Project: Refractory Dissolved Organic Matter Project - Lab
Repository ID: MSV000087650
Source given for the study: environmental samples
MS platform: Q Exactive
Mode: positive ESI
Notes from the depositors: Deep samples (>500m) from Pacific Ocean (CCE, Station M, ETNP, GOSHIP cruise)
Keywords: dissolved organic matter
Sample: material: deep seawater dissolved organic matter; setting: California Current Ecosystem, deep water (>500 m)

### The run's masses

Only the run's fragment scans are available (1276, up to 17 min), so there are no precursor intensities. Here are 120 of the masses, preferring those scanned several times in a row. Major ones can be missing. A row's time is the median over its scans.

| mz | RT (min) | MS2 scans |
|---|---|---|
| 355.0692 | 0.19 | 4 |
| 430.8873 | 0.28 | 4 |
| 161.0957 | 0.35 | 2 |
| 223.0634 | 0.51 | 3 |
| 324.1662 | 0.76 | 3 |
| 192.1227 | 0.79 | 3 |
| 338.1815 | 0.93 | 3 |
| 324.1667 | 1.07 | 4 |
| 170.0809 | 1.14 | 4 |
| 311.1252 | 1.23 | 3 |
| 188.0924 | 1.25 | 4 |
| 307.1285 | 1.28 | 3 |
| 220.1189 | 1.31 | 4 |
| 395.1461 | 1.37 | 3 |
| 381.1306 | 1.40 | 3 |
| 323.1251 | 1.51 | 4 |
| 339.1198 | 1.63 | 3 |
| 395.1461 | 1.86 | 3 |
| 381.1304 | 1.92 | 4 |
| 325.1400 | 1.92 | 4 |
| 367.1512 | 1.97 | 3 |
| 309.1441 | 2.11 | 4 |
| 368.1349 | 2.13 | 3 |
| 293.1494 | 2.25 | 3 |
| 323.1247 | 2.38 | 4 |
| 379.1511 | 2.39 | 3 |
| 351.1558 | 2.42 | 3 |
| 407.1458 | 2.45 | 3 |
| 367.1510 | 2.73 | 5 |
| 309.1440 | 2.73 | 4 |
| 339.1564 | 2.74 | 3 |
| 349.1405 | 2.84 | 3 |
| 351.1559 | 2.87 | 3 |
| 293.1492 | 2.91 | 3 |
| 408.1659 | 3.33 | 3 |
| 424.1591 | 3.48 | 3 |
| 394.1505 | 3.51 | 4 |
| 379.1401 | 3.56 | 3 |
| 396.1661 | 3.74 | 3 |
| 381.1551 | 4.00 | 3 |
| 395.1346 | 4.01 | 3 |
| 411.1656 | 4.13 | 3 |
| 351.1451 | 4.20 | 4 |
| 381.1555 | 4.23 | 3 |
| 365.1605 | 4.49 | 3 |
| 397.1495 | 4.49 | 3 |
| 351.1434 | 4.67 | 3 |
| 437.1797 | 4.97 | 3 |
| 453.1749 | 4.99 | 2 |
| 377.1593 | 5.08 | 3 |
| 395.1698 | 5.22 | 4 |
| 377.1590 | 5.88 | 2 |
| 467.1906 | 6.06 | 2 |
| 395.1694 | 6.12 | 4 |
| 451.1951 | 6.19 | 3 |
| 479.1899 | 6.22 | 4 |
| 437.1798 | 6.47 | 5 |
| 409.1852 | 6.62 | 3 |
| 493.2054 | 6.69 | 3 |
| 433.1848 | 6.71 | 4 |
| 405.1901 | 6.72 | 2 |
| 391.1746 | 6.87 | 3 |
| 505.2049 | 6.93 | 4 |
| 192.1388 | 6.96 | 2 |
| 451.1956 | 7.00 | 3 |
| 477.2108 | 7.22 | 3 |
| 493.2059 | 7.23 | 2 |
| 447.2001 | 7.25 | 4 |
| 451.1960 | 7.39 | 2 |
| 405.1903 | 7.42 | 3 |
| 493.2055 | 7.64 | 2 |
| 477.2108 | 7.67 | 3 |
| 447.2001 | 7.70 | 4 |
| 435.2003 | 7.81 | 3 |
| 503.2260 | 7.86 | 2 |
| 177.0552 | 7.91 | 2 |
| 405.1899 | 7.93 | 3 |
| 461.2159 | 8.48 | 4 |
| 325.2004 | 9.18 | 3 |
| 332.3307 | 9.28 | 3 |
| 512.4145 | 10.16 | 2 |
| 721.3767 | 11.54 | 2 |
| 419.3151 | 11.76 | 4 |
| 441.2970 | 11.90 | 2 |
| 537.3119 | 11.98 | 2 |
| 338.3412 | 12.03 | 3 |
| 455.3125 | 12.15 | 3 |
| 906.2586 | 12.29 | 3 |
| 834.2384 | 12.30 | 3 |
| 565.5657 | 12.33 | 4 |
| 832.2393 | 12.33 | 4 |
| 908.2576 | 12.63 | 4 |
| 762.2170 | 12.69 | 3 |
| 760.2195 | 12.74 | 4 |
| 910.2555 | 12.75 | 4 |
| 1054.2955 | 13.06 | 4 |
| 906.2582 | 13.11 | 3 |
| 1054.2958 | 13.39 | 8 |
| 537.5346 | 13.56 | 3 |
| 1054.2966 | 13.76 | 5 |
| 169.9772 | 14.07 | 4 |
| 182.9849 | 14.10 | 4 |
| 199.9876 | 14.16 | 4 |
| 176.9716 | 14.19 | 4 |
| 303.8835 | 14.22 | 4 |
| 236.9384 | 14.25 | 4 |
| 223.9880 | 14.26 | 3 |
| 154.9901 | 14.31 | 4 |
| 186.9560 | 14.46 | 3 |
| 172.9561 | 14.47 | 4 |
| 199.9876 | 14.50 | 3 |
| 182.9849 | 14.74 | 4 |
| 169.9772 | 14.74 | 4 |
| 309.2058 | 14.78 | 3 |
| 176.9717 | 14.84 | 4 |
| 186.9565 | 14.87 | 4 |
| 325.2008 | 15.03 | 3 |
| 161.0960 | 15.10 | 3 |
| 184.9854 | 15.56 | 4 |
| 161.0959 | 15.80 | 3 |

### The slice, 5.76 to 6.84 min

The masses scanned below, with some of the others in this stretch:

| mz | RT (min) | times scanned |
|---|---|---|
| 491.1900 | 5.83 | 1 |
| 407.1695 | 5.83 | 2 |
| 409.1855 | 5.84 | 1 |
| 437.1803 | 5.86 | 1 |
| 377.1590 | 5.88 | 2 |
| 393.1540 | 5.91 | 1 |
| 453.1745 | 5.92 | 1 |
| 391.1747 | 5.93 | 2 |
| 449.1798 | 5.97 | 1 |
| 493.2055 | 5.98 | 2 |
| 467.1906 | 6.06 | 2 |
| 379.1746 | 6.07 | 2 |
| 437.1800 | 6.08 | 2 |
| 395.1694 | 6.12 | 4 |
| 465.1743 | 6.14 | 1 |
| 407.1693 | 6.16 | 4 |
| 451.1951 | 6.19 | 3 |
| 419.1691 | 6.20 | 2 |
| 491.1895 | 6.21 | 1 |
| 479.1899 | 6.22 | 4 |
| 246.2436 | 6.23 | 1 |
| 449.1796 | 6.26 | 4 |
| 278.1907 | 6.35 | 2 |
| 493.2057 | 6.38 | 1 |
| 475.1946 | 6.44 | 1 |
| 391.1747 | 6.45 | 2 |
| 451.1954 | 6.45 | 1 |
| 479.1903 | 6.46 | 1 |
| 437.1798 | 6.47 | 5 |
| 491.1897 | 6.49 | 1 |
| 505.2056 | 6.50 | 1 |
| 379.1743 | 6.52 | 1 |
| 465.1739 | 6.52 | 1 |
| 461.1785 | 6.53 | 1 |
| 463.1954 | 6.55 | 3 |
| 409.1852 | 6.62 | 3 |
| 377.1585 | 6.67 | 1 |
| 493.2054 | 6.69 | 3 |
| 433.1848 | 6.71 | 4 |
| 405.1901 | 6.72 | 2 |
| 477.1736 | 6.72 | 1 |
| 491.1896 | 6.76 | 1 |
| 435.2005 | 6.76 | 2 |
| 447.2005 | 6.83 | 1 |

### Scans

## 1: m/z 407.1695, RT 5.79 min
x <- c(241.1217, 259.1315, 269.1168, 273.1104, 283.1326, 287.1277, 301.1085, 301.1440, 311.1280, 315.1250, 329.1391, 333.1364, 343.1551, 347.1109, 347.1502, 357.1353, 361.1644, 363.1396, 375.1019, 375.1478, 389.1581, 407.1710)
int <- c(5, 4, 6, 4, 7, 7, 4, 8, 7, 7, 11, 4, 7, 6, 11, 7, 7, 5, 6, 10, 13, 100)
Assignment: Precursor loses H2O to 389.1581, CH2O2 to 361.1644. Tentative formulas, best first: C22H23N4O4+ 0.12. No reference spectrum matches.

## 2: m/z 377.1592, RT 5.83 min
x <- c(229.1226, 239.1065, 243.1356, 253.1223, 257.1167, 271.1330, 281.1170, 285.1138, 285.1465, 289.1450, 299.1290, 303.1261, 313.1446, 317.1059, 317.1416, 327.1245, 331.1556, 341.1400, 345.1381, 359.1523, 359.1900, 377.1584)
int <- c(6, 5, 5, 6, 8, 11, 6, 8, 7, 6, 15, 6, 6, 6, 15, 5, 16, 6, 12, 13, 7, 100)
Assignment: Ion formula C20H25O7+; adduct and structure open. A better scan would help confirm this.

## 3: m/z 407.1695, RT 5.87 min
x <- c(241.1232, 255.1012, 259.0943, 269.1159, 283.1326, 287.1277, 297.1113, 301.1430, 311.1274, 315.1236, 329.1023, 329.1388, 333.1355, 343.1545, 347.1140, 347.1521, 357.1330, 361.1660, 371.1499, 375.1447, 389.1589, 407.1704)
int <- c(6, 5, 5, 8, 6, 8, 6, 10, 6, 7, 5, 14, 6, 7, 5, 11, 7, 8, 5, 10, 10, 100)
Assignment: Ion C21H27O8+, likely [M+H]+ of C21H26O8; structure open.

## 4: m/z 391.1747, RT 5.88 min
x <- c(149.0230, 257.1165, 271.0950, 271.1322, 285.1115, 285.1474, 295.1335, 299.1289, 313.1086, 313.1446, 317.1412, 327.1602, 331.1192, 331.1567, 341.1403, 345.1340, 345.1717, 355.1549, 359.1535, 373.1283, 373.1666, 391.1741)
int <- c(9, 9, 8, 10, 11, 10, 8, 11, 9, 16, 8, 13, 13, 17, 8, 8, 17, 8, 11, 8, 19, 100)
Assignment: Ion formula C21H27O7+; adduct and structure open. A better scan would help confirm this.

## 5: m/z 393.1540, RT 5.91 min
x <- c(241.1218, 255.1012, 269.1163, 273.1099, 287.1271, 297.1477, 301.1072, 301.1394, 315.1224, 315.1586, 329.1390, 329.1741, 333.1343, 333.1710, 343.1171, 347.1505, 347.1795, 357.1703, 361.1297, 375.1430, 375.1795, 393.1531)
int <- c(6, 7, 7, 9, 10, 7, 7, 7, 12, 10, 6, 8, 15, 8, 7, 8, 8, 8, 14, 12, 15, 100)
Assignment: Ion C20H25O8+, likely [M+H]+ of C20H24O8; structure open.
Annotated peaks:
241.1218 C16H17O2+
255.1012 C16H15O3+
269.1163 C17H17O3+
287.1271 C17H19O4+
297.1477 C19H21O3+ (loss of CH4O5)
315.1224 C18H19O5+ (loss of C2H6O3)
315.1586 C19H23O4+ (loss of CH2O4)
343.1171 C19H19O6+
375.1430 C20H23O7+ (loss of H2O)
393.1531 C20H25O8+ precursor

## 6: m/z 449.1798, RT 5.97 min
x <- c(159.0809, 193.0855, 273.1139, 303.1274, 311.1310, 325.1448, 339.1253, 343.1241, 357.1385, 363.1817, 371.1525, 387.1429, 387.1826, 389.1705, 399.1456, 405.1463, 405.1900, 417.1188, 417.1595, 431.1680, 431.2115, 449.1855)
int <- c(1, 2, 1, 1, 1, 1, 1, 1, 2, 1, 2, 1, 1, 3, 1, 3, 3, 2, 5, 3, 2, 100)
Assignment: Precursor loses H2O to 431.1680, CO2 to 405.1900. Formula: undetermined. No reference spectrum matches.

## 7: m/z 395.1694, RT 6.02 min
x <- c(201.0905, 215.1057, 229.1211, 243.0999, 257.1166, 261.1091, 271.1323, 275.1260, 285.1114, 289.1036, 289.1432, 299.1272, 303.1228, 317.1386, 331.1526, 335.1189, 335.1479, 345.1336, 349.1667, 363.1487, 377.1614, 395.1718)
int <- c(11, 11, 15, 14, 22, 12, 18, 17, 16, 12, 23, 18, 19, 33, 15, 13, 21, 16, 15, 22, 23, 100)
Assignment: Precursor loses C2H4O2 to 335.1479, CH2O2 + H2O to 331.1526, C6H12O6 to 215.1057. Formula: undetermined. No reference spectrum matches.

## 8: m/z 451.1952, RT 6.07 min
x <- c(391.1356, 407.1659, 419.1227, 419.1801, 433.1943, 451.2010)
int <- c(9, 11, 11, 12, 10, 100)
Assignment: Tentative composition C23H31O9+. A better scan would help confirm this.

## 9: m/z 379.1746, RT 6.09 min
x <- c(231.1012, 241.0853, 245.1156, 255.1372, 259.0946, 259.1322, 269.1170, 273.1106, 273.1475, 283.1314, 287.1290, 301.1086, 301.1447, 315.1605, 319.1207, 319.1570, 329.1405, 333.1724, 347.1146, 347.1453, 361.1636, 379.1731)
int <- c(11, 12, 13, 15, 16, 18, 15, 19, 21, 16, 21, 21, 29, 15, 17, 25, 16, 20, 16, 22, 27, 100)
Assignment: Ion formula C20H27O7+; adduct and structure open. A better scan would help confirm this.

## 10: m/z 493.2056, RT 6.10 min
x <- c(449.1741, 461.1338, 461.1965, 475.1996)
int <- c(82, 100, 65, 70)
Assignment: Tentative composition C25H33O10+. A better scan would help confirm this.

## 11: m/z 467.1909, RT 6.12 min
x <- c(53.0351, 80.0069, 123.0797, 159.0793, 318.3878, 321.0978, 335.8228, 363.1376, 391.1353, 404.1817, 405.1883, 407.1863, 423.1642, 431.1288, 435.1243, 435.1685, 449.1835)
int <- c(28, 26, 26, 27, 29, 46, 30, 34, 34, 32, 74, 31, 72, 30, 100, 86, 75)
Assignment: Tentative composition C23H31O10+. A better scan would help confirm this.

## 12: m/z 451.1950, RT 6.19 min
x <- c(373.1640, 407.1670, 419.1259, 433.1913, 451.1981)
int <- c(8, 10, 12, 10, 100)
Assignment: Ion formula C23H31O9+; adduct and structure open. A better scan would help confirm this.

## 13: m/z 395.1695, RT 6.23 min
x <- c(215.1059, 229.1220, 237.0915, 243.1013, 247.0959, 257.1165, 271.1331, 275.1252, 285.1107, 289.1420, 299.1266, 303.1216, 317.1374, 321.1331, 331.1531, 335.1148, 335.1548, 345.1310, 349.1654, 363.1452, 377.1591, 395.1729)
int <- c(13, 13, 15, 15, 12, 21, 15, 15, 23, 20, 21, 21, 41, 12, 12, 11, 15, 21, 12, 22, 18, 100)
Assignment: Precursor loses H2O to 377.1591, CH2O2 + H2O to 331.1531, C6H12O6 to 215.1059. Formula: undetermined. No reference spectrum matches.

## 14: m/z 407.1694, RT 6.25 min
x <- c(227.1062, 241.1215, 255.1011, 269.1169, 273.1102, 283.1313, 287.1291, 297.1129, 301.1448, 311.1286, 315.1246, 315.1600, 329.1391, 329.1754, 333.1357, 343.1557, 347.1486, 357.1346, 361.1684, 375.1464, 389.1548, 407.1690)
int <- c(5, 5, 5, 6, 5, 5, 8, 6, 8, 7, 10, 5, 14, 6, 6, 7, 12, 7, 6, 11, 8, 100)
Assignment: Tentative composition C21H27O8+. A better scan would help confirm this.

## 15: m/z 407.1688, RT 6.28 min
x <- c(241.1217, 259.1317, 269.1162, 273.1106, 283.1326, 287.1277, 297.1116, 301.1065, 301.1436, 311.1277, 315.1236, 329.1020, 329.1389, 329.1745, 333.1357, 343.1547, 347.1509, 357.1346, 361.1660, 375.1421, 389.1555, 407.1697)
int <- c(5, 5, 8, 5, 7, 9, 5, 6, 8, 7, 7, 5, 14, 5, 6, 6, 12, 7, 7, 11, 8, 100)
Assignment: Ion C21H27O8+, likely [M+H]+ of C21H26O8; structure open.

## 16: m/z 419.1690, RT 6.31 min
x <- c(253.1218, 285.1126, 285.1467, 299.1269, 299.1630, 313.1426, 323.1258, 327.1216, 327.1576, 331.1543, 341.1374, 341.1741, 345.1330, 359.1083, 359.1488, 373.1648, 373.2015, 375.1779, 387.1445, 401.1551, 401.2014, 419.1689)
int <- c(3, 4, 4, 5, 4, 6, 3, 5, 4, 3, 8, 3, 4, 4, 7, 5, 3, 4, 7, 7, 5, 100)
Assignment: Tentative composition C22H27O8+.

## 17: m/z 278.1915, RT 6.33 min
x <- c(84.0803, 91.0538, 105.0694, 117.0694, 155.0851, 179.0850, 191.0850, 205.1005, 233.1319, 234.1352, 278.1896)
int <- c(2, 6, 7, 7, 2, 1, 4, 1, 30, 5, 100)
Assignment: Low-mass fragments fit 155.0851 C12H11+, 117.0694 C9H9+, 105.0694 C8H9+, 91.0538 C7H7+, 84.0803 C5H10N+. Formula: undetermined. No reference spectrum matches.

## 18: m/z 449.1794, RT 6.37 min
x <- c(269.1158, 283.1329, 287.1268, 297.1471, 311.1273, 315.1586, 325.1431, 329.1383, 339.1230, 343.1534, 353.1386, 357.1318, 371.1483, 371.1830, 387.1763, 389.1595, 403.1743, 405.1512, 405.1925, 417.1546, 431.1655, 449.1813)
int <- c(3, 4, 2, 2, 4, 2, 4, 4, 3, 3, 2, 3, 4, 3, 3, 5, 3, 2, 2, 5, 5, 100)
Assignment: Ion formula C23H29O9+; adduct and structure open.

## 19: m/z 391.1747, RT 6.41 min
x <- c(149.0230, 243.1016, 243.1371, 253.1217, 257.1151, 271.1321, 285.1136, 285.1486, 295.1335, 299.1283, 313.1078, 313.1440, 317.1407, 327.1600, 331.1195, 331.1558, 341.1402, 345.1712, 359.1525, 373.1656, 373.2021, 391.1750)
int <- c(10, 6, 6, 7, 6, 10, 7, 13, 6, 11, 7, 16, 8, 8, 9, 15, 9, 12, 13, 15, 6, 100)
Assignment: Ion formula C21H27O7+; adduct and structure open. A better scan would help confirm this.

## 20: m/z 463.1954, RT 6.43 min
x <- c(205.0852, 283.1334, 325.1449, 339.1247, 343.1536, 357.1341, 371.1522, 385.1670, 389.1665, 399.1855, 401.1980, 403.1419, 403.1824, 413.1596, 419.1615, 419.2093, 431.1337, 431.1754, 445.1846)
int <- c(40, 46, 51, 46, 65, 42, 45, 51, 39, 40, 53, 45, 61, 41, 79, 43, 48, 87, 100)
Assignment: Ion formula C24H31O9+; adduct and structure open. A better scan would help confirm this.

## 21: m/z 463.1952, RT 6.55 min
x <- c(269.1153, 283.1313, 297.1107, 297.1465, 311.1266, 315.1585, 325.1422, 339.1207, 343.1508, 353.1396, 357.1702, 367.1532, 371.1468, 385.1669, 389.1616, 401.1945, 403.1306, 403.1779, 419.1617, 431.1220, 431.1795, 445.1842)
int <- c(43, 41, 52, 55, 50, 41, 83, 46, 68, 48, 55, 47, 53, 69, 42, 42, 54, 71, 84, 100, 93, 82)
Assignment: Ion formula C24H31O9+; adduct and structure open. A better scan would help confirm this.

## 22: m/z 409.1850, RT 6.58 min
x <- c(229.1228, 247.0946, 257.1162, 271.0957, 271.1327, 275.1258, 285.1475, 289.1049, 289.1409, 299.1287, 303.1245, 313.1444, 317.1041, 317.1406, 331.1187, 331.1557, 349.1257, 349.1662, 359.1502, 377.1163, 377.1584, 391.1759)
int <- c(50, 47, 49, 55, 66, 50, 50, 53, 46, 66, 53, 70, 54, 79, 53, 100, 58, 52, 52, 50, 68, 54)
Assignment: Tentative composition C21H29O8+. A better scan would help confirm this.

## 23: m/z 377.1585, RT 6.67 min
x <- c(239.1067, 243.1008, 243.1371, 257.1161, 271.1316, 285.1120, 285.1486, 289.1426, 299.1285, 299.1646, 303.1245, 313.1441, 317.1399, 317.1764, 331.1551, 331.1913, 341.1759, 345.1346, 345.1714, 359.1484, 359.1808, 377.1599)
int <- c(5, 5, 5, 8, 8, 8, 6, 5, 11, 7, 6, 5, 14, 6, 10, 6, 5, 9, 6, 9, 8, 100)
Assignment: Tentative composition C20H25O7+. Another ion of the same compound would help confirm this.

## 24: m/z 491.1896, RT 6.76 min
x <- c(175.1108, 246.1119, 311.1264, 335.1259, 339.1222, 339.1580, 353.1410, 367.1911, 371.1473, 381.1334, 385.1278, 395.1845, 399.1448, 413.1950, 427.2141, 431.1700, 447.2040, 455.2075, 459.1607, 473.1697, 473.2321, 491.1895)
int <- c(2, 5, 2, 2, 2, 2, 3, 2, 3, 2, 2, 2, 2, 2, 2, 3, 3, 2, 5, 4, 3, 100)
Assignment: Tentative composition C23H32NaO10+. A better scan would help confirm this.
Annotated peaks:
175.1108 C12H15O+
335.1259 C21H19O4+
339.1222 C20H19O5+
339.1580 C21H23O4+
353.1410 C12H26NaO10+
371.1473 C21H23O6+
385.1278 C21H21O7+
459.1607 C22H28NaO9+ (loss of CH4O)
491.1895 C23H32NaO10+ precursor

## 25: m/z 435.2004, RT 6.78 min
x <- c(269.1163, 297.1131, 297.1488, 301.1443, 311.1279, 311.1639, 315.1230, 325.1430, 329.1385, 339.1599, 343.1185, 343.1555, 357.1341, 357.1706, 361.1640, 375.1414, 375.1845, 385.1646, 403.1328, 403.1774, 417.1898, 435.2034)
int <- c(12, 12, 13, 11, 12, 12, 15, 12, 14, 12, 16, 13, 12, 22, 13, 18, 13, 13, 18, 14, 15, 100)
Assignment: Ion formula C23H31O8+; adduct and structure open. A better scan would help confirm this.

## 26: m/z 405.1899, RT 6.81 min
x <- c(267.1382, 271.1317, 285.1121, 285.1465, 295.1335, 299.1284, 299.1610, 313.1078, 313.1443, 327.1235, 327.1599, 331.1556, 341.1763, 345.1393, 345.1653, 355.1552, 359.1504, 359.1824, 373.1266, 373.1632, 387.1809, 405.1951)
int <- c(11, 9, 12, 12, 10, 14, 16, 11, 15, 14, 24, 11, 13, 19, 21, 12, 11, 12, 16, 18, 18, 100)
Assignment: Precursor loses CH4O to 373.1632. Formula: undetermined. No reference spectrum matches.

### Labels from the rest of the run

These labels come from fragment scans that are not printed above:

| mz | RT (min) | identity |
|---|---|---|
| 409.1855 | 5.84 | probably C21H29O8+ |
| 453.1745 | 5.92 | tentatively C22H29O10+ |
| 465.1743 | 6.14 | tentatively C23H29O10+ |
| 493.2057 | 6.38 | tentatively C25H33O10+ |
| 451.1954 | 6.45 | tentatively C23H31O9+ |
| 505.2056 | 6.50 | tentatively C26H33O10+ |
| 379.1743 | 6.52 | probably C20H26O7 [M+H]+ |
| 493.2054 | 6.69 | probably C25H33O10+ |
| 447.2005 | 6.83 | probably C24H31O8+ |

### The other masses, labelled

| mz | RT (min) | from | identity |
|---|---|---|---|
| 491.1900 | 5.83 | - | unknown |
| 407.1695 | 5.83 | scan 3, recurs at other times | probably C21H26O8 [M+H]+ (perhaps background, or a peak's tail) |
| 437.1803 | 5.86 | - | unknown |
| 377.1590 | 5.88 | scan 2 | probably C20H25O7+ |
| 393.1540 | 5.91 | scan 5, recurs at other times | probably C20H24O8 [M+H]+ (perhaps background, or a peak's tail) |
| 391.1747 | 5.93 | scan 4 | probably C21H27O7+ |
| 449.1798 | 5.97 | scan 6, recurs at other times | unknown (perhaps background, or a peak's tail) |
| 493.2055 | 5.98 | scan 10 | tentatively C25H33O10+ |
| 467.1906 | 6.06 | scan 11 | tentatively C23H31O10+ |
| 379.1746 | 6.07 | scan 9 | probably C20H27O7+ |
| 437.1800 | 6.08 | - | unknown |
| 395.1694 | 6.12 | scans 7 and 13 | unknown |
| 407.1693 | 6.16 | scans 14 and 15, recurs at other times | probably C21H26O8 [M+H]+ (perhaps background, or a peak's tail) |
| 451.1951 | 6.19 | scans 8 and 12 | tentatively C23H31O9+ |
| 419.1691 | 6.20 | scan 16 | tentatively C22H27O8+ |
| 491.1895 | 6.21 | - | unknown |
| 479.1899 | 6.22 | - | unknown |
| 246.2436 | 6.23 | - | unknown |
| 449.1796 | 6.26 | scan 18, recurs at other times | probably C23H29O9+ (perhaps background, or a peak's tail) |
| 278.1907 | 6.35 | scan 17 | unknown |
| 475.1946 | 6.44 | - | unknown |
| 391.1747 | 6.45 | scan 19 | probably C21H27O7+ |
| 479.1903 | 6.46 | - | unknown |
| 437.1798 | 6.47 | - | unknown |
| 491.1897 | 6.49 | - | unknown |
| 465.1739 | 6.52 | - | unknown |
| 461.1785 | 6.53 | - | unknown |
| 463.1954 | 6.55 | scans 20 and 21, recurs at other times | probably C24H31O9+ (perhaps background, or a peak's tail) |
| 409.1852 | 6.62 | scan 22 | tentatively C21H29O8+ |
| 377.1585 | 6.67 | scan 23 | tentatively C20H25O7+ |
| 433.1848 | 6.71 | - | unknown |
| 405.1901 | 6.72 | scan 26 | unknown |
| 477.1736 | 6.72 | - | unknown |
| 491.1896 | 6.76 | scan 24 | tentatively C23H32NaO10+ |
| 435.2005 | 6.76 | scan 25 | probably C23H31O8+ |